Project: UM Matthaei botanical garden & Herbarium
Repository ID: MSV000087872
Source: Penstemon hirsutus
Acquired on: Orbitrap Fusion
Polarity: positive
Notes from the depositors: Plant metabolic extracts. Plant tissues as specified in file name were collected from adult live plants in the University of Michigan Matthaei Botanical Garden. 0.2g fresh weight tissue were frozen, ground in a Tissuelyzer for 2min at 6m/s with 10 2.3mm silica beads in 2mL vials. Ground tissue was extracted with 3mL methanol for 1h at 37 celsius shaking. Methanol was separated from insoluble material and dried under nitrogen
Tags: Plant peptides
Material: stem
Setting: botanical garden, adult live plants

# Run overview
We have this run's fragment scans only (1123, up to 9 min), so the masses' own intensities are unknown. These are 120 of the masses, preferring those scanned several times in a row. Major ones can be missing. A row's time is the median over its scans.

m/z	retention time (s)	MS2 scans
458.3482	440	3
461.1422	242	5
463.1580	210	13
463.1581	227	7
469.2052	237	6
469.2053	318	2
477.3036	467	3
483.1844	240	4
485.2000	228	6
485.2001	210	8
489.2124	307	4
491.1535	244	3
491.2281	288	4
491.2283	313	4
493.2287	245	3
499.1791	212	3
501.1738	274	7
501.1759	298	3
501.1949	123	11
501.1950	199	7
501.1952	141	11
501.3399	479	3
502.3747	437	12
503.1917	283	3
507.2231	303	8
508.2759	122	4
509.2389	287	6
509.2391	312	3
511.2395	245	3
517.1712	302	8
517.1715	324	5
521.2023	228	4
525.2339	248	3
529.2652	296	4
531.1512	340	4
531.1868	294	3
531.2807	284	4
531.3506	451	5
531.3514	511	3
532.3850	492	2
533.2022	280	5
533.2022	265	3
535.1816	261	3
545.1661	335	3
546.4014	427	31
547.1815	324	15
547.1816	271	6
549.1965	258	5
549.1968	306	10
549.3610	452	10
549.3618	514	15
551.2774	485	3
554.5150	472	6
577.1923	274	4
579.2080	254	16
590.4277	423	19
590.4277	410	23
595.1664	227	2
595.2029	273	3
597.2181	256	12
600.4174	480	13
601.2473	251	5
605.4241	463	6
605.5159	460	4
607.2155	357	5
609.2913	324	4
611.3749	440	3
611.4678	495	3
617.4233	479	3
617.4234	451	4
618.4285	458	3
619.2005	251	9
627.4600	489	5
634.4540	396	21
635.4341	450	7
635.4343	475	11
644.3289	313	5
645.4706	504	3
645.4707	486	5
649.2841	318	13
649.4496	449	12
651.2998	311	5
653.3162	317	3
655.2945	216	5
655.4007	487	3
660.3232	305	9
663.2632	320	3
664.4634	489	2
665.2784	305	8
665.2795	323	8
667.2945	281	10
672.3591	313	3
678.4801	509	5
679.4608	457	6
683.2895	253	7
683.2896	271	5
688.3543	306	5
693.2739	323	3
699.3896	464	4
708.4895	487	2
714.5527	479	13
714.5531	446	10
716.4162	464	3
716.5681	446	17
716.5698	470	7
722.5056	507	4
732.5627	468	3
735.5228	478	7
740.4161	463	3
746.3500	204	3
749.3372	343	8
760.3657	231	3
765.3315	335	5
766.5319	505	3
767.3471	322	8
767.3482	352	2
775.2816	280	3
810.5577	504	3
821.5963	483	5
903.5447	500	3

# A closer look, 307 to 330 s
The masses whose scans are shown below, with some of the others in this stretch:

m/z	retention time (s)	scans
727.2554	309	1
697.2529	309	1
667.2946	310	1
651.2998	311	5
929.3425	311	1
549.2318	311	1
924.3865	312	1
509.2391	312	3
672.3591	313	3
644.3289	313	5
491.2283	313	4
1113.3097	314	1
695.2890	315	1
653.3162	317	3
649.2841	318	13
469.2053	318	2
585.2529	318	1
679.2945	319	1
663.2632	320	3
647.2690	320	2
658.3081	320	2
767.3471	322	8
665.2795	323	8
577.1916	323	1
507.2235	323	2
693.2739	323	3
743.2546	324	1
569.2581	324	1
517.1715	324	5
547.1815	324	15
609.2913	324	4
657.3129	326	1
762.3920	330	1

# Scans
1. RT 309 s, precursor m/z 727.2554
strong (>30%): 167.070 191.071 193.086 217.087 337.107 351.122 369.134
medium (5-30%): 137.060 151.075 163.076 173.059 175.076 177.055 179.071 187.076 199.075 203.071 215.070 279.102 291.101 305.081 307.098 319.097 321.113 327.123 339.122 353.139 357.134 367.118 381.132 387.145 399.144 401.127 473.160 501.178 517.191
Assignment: Ion formula C37H43O15+; adduct and structure open. Confidence 0.96.
Peaks:
137.060 C8H9O2+
151.075 C9H11O2+
163.076 C10H11O2+
167.070 C9H11O3+
173.059 C11H9O2+
175.076 C11H11O2+
177.055 C10H9O3+
179.071 C10H11O3+
187.076 C12H11O2+
191.071 C11H11O3+
193.086 C11H13O3+
199.075 C13H11O2+
203.071 C12H11O3+
215.070 C13H11O3+
217.087 C13H13O3+
279.102 C18H15O3+
291.101 C19H15O3+
305.081 C19H13O4+
307.098 C19H15O4+
319.097 C20H15O4+
321.113 C20H17O4+
327.123 C19H19O5+
337.107 C20H17O5+
339.122 C20H19O5+
351.122 C21H19O5+
353.139 C21H21O5+
357.134 C20H21O6+
367.118 C21H19O6+
369.134 C21H21O6+
387.145 C21H23O7+
399.144 C22H23O7+
473.160 C28H25O7+
501.178 C26H29O10+
517.191 C23H33O13+

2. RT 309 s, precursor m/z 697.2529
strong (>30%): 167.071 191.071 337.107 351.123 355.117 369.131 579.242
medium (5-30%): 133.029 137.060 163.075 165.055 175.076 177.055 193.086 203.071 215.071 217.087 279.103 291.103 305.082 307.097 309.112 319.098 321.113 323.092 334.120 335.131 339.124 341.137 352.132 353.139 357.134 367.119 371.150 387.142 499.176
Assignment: Tentative formulas, best first: C33H45O14S+ 0.63. The first would be C33H44O14S as [M+H]+. If C33H45O14S+: peaks explained: 579.242 C29H39O12+, 387.142 C21H23O7+, 371.150 C21H23O6+, 369.131 C25H21OS+, 367.119 C21H19O6+, 357.134 C20H21O6+, 353.139 C21H21O5+, 351.123 C21H19O5+, 339.124 C20H19O5+, 337.107 C20H17O5+, 335.131 C18H23O4S+, 323.092 C19H15O5+, 321.113 C20H17O4+, 319.098 C20H15O4+, 309.112 C19H17O4+, 307.097 C19H15O4+, 305.082 C19H13O4+, 291.103 C19H15O3+, 217.087 C13H13O3+, 215.071 C13H11O3+, 203.071 C12H11O3+, 193.086 C11H13O3+, 191.071 C11H11O3+, 177.055 C10H9O3+, 175.076 C11H11O2+, 167.071 C9H11O3+, 165.055 C9H9O3+, 163.075 C10H11O2+, 137.060 C8H9O2+, 133.029 C8H5O2+. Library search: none.

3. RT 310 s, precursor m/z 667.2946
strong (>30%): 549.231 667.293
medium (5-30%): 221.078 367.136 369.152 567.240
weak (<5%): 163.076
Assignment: C31H48NaO14+; most likely C31H48O14 as [M+Na]+. No structure assigned. Confidence 0.99.
Peaks:
221.078 C10H14NaO4+
367.136 C16H24NaO8+
369.152 C16H26NaO8+
567.240 C26H40NaO12+
667.293 C31H48NaO14+ precursor

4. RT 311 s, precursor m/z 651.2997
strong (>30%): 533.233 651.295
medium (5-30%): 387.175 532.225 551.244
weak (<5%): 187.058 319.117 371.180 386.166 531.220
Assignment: Tentative composition C31H48NaO13+. This ion alone may not settle the call.

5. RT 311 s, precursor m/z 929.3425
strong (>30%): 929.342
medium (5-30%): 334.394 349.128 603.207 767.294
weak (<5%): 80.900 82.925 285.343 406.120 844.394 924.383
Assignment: Ion formula C44H58NaO20+; adduct and structure open. This ion alone may not settle the call.

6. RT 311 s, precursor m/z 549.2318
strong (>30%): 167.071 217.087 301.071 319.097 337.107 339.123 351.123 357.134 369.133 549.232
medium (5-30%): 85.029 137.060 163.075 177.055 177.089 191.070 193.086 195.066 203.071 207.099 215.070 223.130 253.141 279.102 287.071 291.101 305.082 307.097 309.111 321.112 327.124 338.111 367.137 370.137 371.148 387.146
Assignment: Ion formula C26H38NaO11+; adduct and structure open. A better scan would help confirm this.

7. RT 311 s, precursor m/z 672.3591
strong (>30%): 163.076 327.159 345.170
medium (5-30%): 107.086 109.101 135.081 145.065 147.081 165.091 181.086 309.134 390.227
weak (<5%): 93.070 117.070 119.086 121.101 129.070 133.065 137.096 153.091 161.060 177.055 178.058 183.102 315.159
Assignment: C33H54NO13+; most likely C33H50O13 as [M+NH4]+. No structure assigned. Confidence 0.96.
Peaks:
107.086 C8H11+
109.101 C8H13+
117.070 C9H9+
129.070 C10H9+
135.081 C9H11O+
137.096 C9H13O+
145.065 C10H9O+
147.081 C10H11O+
163.076 C10H11O2+
165.091 C10H13O2+
177.055 C10H9O3+
181.086 C10H13O3+
309.134 C16H21O6+
327.159 C20H23O4+
345.170 C20H25O5+
390.227 C22H32NO5+

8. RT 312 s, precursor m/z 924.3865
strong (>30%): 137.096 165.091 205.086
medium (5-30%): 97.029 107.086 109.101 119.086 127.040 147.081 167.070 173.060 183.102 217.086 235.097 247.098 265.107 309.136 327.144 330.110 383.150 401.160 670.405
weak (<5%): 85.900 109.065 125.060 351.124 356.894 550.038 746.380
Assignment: C44H62NO20+; most likely C44H58O20 as [M+NH4]+. No structure assigned. Confidence 0.91.
Peaks:
97.029 C5H5O2+
107.086 C8H11+
109.101 C8H13+
119.086 C9H11+
127.040 C6H7O3+
137.096 C9H13O+
147.081 C10H11O+
165.091 C10H13O2+
167.070 C9H11O3+
173.060 C11H9O2+
183.102 C10H15O3+
205.086 C12H13O3+
217.086 C13H13O3+
235.097 C13H15O4+
247.098 C14H15O4+
265.107 C14H17O5+
327.144 C16H23O7+
351.124 C21H19O5+
383.150 C22H23O6+
401.160 C22H25O7+

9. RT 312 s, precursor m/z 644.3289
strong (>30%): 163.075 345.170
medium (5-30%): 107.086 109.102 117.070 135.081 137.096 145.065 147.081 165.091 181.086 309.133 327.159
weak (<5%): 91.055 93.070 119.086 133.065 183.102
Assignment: C31H50NO13+; most likely C31H46O13 as [M+NH4]+. No structure assigned. Confidence 0.99.
Peaks:
107.086 C8H11+
109.102 C8H13+
117.070 C9H9+
135.081 C9H11O+
137.096 C9H13O+
145.065 C10H9O+
147.081 C10H11O+
163.075 C10H11O2+
165.091 C10H13O2+
181.086 C10H13O3+
309.133 C16H21O6+
327.159 C20H23O4+
345.170 C20H25O5+

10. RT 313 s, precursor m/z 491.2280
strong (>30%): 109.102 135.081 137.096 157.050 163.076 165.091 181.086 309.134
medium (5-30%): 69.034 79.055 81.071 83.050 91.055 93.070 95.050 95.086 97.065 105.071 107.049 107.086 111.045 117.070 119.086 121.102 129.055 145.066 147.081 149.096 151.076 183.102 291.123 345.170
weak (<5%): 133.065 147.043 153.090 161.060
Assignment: Tentative composition C26H35O9+. Confidence 0.52.
Peaks:
69.034 C4H5O+
79.055 C6H7+
81.071 C6H9+
83.050 C5H7O+
91.055 C7H7+
93.070 C7H9+
95.050 C6H7O+
95.086 C7H11+
97.065 C6H9O+
105.071 C8H9+
107.049 C7H7O+
107.086 C8H11+
109.102 C8H13+
111.045 C6H7O2+
117.070 C9H9+
119.086 C9H11+
121.102 C9H13+
129.055 C6H9O3+
133.065 C9H9O+
135.081 C9H11O+
137.096 C9H13O+
145.066 C10H9O+
147.043 C9H7O2+
147.081 C10H11O+
149.096 C10H13O+
151.076 C9H11O2+
153.090 C9H13O2+
157.050 C7H9O4+
161.060 C10H9O2+
163.076 C10H11O2+
165.091 C10H13O2+
181.086 C10H13O3+
183.102 C10H15O3+
291.123 C16H19O5+
309.134 C16H21O6+
345.170 C20H25O5+

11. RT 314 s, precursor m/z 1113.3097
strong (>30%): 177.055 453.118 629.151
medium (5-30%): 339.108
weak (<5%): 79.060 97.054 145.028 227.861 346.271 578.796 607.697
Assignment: Tentative composition C52H57O27+. Confidence 0.58.
Peaks:
177.055 C10H9O3+
339.108 C16H19O8+
453.118 C24H21O9+
629.151 C30H29O15+

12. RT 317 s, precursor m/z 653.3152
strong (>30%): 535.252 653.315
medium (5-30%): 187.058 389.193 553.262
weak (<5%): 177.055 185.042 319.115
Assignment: Tentative formulas, best first: C31H50NaO13+ 0.50. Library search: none.

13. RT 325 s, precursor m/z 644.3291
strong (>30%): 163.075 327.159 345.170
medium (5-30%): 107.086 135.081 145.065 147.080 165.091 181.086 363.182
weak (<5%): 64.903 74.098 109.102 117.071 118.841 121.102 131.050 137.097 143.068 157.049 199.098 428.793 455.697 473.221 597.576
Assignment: C31H50NO13+; most likely C31H46O13 as [M+NH4]+. No structure assigned. Confidence 0.96.
Peaks:
107.086 C8H11+
135.081 C9H11O+
145.065 C10H9O+
147.080 C10H11O+
163.075 C10H11O2+
165.091 C10H13O2+
181.086 C10H13O3+
327.159 C20H23O4+
345.170 C20H25O5+
363.182 C20H27O6+

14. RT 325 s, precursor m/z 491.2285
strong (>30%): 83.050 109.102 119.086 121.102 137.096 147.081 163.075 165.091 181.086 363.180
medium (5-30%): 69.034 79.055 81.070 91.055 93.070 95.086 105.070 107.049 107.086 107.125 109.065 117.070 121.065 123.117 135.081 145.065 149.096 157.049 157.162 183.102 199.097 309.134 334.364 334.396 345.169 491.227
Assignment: Tentative composition C26H35O9+. Confidence 0.52.
Peaks:
69.034 C4H5O+
79.055 C6H7+
81.070 C6H9+
83.050 C5H7O+
91.055 C7H7+
93.070 C7H9+
95.086 C7H11+
105.070 C8H9+
107.049 C7H7O+
107.086 C8H11+
109.065 C7H9O+
109.102 C8H13+
117.070 C9H9+
119.086 C9H11+
121.065 C8H9O+
121.102 C9H13+
123.117 C9H15+
135.081 C9H11O+
137.096 C9H13O+
145.065 C10H9O+
147.081 C10H11O+
149.096 C10H13O+
157.049 C7H9O4+
163.075 C10H11O2+
165.091 C10H13O2+
181.086 C10H13O3+
183.102 C10H15O3+
199.097 C10H15O4+
309.134 C16H21O6+
345.169 C20H25O5+
363.180 C20H27O6+
491.227 C26H35O9+ precursor

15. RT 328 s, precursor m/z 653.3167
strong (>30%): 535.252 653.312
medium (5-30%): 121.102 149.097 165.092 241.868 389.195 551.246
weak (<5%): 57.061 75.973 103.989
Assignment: Tentative formulas, best first: C33H49O13+ 0.76. The first would be C33H48O13 as [M+H]+. If C33H49O13+: peaks explained: 551.246 C28H39O11+, 535.252 C28H39O10+, 389.195 C22H29O6+, 165.092 C10H13O2+, 149.097 C10H13O+, 121.102 C9H13+. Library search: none.

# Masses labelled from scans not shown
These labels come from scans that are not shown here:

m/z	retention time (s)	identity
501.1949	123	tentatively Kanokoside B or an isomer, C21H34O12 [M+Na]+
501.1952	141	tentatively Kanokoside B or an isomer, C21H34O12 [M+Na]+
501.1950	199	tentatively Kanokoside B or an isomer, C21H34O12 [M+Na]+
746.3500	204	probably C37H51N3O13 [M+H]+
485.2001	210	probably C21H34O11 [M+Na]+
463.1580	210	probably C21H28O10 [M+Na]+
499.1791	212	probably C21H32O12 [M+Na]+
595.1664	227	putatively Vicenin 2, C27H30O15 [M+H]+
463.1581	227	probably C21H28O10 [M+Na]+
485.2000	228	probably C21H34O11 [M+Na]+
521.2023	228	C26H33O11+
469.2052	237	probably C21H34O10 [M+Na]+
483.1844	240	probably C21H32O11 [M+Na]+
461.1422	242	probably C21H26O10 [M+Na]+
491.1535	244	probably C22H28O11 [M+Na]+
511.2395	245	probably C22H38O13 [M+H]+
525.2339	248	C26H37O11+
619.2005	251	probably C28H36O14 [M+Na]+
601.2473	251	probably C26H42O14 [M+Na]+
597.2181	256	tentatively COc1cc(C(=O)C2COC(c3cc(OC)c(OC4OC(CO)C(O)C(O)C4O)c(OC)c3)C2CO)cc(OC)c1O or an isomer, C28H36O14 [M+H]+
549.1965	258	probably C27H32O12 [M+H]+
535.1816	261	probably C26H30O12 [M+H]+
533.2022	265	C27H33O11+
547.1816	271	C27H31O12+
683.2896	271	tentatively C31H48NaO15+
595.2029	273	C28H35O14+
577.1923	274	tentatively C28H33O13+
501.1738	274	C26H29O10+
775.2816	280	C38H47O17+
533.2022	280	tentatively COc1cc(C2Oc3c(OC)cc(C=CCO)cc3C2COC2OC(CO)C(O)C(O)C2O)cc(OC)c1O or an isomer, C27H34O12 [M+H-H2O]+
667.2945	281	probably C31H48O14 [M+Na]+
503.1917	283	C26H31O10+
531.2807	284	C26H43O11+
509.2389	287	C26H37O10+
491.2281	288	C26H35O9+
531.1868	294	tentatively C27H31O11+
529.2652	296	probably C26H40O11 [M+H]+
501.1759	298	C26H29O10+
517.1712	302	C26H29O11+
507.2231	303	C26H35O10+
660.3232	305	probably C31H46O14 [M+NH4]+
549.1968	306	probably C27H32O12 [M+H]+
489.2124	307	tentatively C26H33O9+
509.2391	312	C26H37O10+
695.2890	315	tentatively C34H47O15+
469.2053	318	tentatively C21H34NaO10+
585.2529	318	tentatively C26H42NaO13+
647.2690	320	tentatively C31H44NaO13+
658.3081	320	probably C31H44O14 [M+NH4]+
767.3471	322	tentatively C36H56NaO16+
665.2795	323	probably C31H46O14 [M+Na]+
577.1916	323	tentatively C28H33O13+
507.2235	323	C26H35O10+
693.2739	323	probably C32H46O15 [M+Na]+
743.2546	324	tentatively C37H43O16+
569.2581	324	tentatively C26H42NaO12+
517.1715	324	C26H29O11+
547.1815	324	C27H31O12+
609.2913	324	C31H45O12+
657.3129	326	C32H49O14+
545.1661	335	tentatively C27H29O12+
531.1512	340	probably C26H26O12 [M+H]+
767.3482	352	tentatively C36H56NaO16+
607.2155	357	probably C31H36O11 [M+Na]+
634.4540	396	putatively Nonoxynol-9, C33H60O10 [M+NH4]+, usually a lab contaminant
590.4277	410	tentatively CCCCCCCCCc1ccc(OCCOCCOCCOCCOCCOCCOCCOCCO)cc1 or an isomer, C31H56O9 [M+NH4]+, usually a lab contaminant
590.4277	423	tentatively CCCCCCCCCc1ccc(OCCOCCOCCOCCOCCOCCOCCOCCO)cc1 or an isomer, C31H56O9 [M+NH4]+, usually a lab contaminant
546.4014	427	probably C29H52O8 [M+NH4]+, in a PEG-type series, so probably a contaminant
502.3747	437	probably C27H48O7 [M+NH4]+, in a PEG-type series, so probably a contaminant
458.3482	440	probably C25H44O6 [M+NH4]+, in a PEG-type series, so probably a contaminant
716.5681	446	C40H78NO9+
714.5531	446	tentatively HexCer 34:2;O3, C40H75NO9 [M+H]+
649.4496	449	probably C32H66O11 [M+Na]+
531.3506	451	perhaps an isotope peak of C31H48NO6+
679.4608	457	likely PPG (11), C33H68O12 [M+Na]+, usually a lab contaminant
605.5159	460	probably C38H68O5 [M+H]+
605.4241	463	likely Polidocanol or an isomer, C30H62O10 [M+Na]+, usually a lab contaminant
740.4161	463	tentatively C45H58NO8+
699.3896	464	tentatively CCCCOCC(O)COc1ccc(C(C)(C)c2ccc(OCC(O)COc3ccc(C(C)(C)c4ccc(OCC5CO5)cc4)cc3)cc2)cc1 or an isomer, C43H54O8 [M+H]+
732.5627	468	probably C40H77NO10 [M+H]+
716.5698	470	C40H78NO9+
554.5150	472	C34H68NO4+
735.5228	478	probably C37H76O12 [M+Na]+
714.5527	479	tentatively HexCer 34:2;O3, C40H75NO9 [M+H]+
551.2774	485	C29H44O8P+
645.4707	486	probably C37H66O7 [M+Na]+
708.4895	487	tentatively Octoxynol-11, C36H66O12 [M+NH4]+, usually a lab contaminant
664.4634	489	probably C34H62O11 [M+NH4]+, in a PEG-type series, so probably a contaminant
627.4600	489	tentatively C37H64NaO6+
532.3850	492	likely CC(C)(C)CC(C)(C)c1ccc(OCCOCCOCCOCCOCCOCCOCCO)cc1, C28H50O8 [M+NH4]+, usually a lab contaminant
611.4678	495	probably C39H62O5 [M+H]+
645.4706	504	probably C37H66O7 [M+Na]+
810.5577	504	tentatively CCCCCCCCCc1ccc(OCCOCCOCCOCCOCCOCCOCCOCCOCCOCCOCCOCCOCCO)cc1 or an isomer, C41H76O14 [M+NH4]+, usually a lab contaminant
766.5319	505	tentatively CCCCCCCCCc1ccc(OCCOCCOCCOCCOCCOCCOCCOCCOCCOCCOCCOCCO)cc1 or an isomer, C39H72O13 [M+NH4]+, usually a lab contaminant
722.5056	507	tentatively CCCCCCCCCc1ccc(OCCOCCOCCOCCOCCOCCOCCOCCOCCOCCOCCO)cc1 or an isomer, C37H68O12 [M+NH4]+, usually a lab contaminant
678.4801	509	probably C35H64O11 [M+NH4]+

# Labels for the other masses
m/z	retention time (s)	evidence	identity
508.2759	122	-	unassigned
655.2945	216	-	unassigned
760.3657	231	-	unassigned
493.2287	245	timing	probably [M+H-H2O]+ of the molecule that gives 511.2395 (C22H38O13)
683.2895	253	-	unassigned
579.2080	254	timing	probably [M+H-H2O]+ of the molecule that gives 597.2181 (C28H36O14)
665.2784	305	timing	probably [M+Na]+ of the molecule that gives 660.3232 (C31H46O14)
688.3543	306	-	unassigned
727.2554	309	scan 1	C37H43O15+
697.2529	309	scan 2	unassigned
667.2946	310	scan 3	probably C31H48O14 [M+Na]+
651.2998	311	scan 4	tentatively C31H48NaO13+
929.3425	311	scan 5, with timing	probably [M+Na]+ of the molecule that gives 924.3865 (C44H58O20)
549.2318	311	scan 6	probably C26H38NaO11+
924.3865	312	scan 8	probably C44H58O20 [M+NH4]+
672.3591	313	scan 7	probably C33H50O13 [M+NH4]+
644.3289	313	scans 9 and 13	probably C31H46O13 [M+NH4]+
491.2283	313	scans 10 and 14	tentatively C26H35O9+
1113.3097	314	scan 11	tentatively C52H57O27+
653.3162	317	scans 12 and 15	unassigned
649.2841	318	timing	probably [M+Na]+ of the molecule that gives 644.3289 (C31H46O13)
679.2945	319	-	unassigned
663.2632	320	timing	probably [M+Na]+ of the molecule that gives 658.3081 (C31H44O14)
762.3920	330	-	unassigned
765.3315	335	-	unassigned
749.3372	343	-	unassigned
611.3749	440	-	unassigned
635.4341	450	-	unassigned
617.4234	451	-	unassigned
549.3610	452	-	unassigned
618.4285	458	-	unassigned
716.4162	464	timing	probably [M+NH4]+ of the molecule that gives 699.3896 (C43H54O8)
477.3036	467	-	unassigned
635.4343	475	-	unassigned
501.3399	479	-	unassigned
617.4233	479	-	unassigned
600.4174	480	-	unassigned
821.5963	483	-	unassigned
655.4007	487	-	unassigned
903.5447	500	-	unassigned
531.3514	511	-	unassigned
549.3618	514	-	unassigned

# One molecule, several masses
- At 245 s, 2 masses probably come from one molecule, C22H38O13: 511.2395 [M+H]+ and 493.2287 [M+H-H2O]+.
- At 256 s, 2 masses probably come from one molecule, tentatively COc1cc(C(=O)C2COC(c3cc(OC)c(OC4OC(CO)C(O)C(O)C4O)c(OC)c3)C2CO)cc(OC)c1O or an isomer (C28H36O14): 597.2181 [M+H]+ and 579.2080 [M+H-H2O]+.
- At 305 s, 2 masses probably come from one molecule, C31H46O14: 660.3232 [M+NH4]+ and 665.2784 [M+Na]+.
- At 312 s, 2 masses probably come from one molecule, C44H58O20: 924.3865 [M+NH4]+ and 929.3425 [M+Na]+.
- At 313 s, 2 masses probably come from one molecule, C31H46O13: 644.3289 [M+NH4]+ and 649.2841 [M+Na]+.
- At 320 s, 2 masses probably come from one molecule, C31H44O14: 658.3081 [M+NH4]+ and 663.2632 [M+Na]+.
- At 464 s, 2 masses probably come from one molecule, tentatively CCCCOCC(O)COc1ccc(C(C)(C)c2ccc(OCC(O)COc3ccc(C(C)(C)c4ccc(OCC5CO5)cc4)cc3)cc2)cc1 or an isomer (C43H54O8): 699.3896 [M+H]+ and 716.4162 [M+NH4]+.